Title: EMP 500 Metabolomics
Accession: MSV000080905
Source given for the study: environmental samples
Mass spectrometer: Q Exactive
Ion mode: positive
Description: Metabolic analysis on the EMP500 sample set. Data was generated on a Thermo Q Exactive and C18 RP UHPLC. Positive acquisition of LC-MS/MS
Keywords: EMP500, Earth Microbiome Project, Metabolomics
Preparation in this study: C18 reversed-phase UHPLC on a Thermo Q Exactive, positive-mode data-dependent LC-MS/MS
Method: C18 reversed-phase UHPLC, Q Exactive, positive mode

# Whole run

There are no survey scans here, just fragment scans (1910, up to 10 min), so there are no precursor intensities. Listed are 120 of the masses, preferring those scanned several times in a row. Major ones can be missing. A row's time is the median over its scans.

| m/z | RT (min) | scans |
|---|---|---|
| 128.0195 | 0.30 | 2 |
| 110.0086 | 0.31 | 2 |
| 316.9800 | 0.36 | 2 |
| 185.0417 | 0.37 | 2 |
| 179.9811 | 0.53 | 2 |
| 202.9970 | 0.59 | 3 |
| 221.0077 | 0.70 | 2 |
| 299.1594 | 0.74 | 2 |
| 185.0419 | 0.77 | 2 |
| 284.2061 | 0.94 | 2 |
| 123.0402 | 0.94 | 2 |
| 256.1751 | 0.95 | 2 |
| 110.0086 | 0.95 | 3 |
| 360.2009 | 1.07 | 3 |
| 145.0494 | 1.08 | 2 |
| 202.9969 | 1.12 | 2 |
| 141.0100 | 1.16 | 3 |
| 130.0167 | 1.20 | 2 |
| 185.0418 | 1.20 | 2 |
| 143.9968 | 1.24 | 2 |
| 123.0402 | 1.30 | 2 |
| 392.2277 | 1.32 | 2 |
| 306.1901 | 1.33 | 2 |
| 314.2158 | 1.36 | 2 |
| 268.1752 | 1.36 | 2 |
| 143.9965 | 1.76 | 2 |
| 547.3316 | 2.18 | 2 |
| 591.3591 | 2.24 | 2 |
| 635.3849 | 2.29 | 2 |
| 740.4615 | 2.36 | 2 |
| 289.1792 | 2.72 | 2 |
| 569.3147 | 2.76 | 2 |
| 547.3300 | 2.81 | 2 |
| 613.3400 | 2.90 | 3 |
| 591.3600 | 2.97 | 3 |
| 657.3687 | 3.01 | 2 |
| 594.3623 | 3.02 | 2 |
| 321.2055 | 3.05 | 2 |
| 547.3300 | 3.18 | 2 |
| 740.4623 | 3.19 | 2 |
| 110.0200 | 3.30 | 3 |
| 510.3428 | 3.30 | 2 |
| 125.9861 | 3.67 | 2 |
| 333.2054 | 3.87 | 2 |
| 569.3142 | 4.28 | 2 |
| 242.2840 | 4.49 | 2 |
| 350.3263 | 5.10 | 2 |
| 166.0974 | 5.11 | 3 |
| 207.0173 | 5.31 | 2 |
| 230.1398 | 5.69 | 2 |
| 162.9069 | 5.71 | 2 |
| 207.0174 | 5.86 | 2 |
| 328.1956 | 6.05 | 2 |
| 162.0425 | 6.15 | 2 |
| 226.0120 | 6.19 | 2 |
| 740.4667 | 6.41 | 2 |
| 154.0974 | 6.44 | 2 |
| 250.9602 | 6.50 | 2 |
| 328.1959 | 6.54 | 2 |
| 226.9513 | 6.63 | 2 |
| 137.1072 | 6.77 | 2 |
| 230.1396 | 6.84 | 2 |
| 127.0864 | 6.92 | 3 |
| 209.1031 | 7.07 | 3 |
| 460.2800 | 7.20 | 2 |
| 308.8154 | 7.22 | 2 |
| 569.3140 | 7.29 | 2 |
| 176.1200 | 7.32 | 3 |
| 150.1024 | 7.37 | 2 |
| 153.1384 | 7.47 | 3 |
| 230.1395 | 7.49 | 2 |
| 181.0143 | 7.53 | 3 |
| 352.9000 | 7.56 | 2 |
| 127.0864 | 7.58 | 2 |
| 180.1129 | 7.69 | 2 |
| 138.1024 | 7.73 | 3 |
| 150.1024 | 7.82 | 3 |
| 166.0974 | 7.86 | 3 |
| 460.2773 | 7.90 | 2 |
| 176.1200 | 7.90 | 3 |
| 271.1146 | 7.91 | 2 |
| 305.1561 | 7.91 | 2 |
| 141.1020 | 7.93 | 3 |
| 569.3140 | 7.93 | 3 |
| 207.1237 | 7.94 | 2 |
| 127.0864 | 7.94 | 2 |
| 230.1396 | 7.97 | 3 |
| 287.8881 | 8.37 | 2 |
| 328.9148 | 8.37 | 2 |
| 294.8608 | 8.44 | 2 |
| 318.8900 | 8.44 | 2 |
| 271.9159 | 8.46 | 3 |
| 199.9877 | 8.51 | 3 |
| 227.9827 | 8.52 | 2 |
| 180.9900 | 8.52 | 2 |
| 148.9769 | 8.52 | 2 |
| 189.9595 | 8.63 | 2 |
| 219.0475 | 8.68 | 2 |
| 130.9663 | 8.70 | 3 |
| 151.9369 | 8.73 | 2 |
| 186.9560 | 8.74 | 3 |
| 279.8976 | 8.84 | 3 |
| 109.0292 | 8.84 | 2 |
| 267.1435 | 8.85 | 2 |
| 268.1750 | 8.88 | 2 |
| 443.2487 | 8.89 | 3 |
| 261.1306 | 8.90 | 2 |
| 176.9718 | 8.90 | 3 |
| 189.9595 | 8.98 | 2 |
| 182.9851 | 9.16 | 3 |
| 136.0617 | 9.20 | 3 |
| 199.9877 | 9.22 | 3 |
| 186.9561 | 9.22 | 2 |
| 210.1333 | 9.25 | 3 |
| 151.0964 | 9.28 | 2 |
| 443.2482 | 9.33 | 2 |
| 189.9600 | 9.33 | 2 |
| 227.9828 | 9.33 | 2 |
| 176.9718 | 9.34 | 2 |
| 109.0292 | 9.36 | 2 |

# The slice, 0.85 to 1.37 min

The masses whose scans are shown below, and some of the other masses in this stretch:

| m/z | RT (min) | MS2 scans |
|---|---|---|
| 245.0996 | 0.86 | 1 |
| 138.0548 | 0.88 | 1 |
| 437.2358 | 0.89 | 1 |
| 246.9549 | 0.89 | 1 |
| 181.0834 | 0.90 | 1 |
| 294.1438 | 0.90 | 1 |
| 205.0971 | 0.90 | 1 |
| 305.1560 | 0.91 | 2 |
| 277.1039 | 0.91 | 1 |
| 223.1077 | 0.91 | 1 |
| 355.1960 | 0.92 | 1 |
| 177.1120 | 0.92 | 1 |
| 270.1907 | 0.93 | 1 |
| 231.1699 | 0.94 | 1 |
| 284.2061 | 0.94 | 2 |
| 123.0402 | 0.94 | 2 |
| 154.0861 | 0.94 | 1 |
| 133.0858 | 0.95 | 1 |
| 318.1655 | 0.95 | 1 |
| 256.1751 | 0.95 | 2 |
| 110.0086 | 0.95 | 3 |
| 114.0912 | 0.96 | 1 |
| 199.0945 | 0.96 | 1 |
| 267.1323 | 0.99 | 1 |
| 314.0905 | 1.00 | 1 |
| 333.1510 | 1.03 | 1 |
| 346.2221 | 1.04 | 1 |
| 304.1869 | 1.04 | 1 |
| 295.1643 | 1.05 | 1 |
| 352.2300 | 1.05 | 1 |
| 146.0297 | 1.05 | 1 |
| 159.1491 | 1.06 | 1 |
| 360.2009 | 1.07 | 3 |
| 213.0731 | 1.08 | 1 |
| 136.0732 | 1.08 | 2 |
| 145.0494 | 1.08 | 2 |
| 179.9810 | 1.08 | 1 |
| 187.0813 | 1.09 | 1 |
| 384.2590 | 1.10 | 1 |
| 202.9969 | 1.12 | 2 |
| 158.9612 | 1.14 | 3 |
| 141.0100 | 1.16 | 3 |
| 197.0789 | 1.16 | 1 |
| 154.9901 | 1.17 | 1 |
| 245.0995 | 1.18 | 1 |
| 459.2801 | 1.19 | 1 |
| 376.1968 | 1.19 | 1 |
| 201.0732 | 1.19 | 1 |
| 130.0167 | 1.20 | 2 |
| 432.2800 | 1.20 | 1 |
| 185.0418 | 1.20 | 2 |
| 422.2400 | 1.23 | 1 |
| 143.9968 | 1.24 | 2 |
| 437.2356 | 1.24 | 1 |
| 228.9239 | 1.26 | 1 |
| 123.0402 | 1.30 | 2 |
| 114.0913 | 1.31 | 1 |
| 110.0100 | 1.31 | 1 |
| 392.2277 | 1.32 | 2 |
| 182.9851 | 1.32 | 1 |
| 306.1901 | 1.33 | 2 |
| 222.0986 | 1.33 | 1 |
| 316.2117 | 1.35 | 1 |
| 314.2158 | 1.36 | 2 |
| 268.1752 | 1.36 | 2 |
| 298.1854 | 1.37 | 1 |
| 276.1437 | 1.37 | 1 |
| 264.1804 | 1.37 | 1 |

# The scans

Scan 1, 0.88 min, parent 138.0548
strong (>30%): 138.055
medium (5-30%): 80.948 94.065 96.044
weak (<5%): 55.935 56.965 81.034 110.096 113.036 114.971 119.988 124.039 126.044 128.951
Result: Mass differences fit C2H2O to 96.044, CO2 to 94.065. Ion formula C7H8NO2+; adduct and structure open.

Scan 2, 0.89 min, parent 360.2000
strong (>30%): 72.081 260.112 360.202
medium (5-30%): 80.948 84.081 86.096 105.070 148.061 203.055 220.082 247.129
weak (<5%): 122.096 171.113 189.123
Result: Ion formula probably C17H30NO7+. A better scan would help confirm this.

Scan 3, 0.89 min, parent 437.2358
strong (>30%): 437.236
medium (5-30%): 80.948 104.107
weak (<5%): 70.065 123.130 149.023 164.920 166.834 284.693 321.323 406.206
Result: Small ions: 104.107 C5H14NO+, 70.065 C4H8N+. Commonly read as 104.107 (choline), 70.065 (proline immonium), though other structures fit.

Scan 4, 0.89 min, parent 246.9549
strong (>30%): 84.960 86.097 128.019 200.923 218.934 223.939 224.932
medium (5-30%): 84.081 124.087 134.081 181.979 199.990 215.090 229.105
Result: Not annotated.

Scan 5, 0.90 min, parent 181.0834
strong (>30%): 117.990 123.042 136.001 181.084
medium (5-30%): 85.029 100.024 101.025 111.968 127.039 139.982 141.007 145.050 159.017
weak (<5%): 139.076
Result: Ion formula probably C8H14NaO3+. Another ion of the same compound would help confirm this.

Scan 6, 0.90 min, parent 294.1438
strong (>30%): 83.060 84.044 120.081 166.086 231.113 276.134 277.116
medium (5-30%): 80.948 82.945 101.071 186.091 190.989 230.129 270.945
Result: Mass differences fit NH3 to 277.116, H2O to 276.134, CH2O2 + H2O to 230.129. Tentatively Gln-Phe, NC(=O)CCC(N)C(=O)NC(Cc1ccccc1)C(=O)O or a related isomer (C14H19N3O4, [M+H]+). Class: Carboxylic acids and derivatives.

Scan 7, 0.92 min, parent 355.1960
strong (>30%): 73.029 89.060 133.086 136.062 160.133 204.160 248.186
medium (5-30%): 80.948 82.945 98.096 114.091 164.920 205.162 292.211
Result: Ion formula probably C15H31O9+. A better scan would help confirm this.

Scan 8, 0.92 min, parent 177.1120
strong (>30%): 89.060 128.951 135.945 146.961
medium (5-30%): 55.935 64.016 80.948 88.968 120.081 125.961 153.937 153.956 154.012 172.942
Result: Small ions: 120.081 C8H10N+, 89.060 C4H9O2+. Commonly read as 120.081 (phenylalanine immonium), 89.060 (polyethylene glycol unit), though other structures fit.

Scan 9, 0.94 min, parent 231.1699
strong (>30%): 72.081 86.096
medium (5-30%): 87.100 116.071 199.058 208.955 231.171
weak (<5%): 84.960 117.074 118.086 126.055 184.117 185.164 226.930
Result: Tentatively ValylIsoleucine, CCC(C)C(NC(=O)C(N)C(C)C)C(=O)O or a related isomer (C11H22N2O3, [M+H]+).

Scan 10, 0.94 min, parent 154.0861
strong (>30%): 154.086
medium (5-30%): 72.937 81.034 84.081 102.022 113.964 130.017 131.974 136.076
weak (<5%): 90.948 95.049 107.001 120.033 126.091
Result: Mass differences fit H2O to 136.076, CO to 126.091. Ion formula C8H12NO2+; adduct and structure open. A better scan would help confirm this.

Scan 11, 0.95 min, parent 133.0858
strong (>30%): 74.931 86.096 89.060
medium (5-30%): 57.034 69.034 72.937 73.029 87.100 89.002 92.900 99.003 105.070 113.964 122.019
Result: Small ions: 89.060 C4H9O2+, 73.029 C3H5O2+, 57.034 C3H5O+. Commonly read as 89.060 (polyethylene glycol unit), though other structures fit.

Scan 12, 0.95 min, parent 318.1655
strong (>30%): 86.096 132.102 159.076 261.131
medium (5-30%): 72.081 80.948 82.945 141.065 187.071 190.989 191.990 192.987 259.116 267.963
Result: Ion C13H24N3O6+, likely [M+H]+ of C13H23N3O6; structure open.

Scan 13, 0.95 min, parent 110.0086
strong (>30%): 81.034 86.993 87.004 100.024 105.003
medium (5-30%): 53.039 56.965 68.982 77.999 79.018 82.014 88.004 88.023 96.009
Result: Reads as magnesium adduct ion (MgC3H4NO2+).

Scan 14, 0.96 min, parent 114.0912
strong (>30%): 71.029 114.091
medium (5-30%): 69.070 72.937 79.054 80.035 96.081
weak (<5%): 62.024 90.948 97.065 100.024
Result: Mass differences fit H2O + NH3 to 79.054, CH3NO to 69.070. Ion formula probably C6H12NO+.

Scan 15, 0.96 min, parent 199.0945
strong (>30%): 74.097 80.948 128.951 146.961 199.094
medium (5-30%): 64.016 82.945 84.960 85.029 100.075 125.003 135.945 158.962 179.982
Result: Ion formula probably C8H16NaO4+. Another ion of the same compound would help confirm this. Much of the strong signal is not assigned to this ion.

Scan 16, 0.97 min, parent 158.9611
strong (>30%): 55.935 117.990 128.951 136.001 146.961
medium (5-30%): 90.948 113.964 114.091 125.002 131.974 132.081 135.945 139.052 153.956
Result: Reads as inorganic or metal-containing ion.

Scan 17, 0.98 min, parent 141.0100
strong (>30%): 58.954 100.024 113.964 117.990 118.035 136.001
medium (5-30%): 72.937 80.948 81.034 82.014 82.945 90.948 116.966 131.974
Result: Small ions: 81.034 C5H5O+.

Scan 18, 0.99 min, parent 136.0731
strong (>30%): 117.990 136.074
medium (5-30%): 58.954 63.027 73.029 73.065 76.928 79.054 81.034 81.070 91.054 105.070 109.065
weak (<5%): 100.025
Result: Ion formula C6H11NNaO+; adduct and structure open. Another ion of the same compound would help confirm this.

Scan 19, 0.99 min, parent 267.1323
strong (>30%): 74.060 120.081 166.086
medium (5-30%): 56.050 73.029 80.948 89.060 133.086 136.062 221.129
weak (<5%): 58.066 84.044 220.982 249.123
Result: Likely H-Thr-Phe-OH, CC(O)C(N)C(=O)NC(Cc1ccccc1)C(=O)O or a close isomer (C13H18N2O4, [M+H]+).

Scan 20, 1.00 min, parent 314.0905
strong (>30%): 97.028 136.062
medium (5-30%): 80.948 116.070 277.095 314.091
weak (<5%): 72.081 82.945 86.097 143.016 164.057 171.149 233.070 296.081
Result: Ion C11H16N5O4S+, likely [M+H]+ of C11H15N5O4S; structure open.

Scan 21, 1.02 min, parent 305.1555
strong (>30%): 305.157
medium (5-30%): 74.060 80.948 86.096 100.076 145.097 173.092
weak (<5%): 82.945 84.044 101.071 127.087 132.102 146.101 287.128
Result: Small ions: 101.071 C4H9N2O+, 100.076 C5H10NO+, 86.096 C5H12N+, 84.044 C4H6NO+, 74.060 C3H8NO+. Commonly read as 86.096 (leucine or isoleucine immonium), though other structures fit.

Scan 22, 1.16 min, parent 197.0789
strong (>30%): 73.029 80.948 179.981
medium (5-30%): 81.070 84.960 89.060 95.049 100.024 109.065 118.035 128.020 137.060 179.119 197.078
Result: Ion formula probably C8H14NaO4+. Another ion of the same compound would help confirm this. Much of the strong signal is not assigned to this ion.

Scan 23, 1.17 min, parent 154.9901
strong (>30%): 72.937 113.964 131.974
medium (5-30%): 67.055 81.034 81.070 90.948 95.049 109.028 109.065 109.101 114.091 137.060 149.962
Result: Reads as iron adduct ion (FeC4H7N2O+).

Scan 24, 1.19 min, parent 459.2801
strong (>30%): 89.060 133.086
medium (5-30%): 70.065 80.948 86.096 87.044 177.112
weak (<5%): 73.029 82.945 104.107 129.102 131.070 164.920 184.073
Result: Small ions: 89.060 C4H9O2+, 87.044 C4H7O2+, 86.096 C5H12N+, 70.065 C4H8N+. Commonly read as 89.060 (polyethylene glycol unit), though other structures fit.

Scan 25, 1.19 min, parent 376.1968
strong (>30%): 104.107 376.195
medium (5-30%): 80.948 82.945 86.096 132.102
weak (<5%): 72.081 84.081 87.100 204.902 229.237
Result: Small ions: 132.102 C6H14NO2+, 104.107 C5H14NO+, 86.096 C5H12N+. Commonly read as 104.107 (choline), 86.096 (leucine or isoleucine immonium), though other structures fit. Formula candidates: C17H30NO8+ 0.52.

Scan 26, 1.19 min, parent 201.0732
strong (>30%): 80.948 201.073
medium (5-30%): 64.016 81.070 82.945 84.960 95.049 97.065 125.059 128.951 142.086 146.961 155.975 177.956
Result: Reads as inorganic or metal-containing ion. A better scan would help confirm this.

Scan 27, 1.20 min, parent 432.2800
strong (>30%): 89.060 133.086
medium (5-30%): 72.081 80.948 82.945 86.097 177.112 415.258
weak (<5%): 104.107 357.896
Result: [M+NH4]+ of C18H38O10, probably Nonaethylene glycol, OCCOCCOCCOCCOCCOCCOCCOCCOCCO. Class: Organooxygen compounds.
Ranked candidates for C18H38O10 [M+NH4]+:
0.84 Nonaethylene glycol, OCCOCCOCCOCCOCCOCCOCCOCCOCCO
0.16 something else

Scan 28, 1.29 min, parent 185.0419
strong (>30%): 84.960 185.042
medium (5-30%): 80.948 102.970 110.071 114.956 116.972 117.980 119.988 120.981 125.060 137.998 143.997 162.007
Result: Ion formula probably C6H10NaO5+. A better scan would help confirm this. Much of the strong signal is not assigned to this ion.

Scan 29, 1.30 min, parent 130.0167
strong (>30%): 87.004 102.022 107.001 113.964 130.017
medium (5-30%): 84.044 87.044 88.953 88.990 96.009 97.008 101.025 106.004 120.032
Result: Mass differences fit CO to 102.022.

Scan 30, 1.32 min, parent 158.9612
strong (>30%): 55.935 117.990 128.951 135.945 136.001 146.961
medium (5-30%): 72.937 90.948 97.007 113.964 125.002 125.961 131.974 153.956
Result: Reads as inorganic or metal-containing ion.

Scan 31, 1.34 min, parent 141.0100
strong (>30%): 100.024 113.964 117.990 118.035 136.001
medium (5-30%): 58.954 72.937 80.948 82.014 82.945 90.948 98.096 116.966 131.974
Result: Unknown.

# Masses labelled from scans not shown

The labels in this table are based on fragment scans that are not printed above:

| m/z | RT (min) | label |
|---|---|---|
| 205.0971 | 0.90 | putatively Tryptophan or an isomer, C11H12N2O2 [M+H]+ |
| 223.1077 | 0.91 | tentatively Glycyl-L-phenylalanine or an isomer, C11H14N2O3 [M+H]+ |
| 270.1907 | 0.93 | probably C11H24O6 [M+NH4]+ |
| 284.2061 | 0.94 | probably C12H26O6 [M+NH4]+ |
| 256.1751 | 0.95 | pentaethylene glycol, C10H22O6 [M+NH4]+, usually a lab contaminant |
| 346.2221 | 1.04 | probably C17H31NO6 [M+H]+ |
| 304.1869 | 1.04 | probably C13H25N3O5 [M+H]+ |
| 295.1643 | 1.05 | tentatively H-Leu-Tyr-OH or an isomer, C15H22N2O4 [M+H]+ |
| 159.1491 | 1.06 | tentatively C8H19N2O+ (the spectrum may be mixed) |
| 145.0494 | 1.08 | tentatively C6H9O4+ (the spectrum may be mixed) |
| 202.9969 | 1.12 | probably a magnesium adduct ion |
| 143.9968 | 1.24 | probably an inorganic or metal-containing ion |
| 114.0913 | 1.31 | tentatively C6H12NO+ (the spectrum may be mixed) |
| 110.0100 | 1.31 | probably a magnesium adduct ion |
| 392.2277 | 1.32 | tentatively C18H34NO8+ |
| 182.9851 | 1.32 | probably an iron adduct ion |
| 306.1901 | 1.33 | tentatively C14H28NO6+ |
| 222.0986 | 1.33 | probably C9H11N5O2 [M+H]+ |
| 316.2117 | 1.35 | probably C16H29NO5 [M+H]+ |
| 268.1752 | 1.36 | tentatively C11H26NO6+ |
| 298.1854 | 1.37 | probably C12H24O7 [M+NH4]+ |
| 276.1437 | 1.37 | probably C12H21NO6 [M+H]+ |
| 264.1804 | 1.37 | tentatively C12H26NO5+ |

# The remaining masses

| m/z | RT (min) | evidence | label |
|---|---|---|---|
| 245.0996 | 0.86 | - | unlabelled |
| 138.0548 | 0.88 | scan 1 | probably C7H8NO2+ |
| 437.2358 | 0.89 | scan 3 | unlabelled |
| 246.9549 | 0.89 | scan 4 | unlabelled |
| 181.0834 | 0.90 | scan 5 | tentatively C8H14NaO3+ |
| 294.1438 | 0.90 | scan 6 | tentatively Gln-Phe or an isomer, C14H19N3O4 [M+H]+ |
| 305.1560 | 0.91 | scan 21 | unlabelled |
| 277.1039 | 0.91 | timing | probably [M+K]+ of the molecule that gives 256.1751 (pentaethylene glycol), usually a lab contaminant |
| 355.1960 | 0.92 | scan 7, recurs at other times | tentatively C15H31O9+ (perhaps background, or a peak's tail) |
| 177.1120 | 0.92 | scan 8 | unlabelled |
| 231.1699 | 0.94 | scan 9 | tentatively ValylIsoleucine or an isomer, C11H22N2O3 [M+H]+ |
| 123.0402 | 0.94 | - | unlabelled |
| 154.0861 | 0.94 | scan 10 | probably C8H12NO2+ |
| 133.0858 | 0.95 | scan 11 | unlabelled |
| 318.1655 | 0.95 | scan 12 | probably C13H23N3O6 [M+H]+ |
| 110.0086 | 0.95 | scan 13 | probably a magnesium adduct ion |
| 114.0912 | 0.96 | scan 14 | tentatively C6H12NO+ |
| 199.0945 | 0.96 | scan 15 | tentatively C8H16NaO4+ (the spectrum may be mixed) |
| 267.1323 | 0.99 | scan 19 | likely H-Thr-Phe-OH or an isomer, C13H18N2O4 [M+H]+ |
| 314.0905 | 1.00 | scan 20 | probably C11H15N5O4S [M+H]+ |
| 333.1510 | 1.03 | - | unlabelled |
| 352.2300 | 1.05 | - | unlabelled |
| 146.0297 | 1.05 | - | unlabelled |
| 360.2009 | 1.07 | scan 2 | tentatively C17H30NO7+ |
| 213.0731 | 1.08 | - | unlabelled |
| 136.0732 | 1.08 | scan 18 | probably C6H11NNaO+ |
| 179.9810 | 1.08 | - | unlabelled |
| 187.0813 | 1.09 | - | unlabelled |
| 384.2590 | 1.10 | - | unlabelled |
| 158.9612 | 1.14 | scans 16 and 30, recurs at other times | probably an inorganic or metal-containing ion (perhaps background, or a peak's tail) |
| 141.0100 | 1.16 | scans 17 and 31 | unlabelled |
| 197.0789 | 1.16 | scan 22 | tentatively C8H14NaO4+ (the spectrum may be mixed) |
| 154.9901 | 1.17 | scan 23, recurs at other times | probably an iron adduct ion (perhaps background, or a peak's tail) |
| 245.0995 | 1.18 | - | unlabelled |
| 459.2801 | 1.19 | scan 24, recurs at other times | unlabelled (perhaps background, or a peak's tail) |
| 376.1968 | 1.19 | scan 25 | unlabelled |
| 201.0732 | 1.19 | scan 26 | probably an inorganic or metal-containing ion |
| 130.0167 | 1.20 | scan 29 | unlabelled |
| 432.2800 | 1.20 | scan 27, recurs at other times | likely Nonaethylene glycol, C18H38O10 [M+NH4]+, usually a lab contaminant (perhaps background, or a peak's tail) |
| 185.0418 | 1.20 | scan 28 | tentatively C6H10NaO5+ (the spectrum may be mixed) |
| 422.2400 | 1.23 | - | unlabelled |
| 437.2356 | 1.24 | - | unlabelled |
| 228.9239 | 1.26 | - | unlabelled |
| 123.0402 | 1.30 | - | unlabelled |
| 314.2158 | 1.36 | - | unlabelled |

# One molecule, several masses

- At 0.95 min, 2 masses probably come from one molecule, pentaethylene glycol (C10H22O6), usually a lab contaminant: 256.1751 [M+NH4]+ and 277.1039 [M+K]+.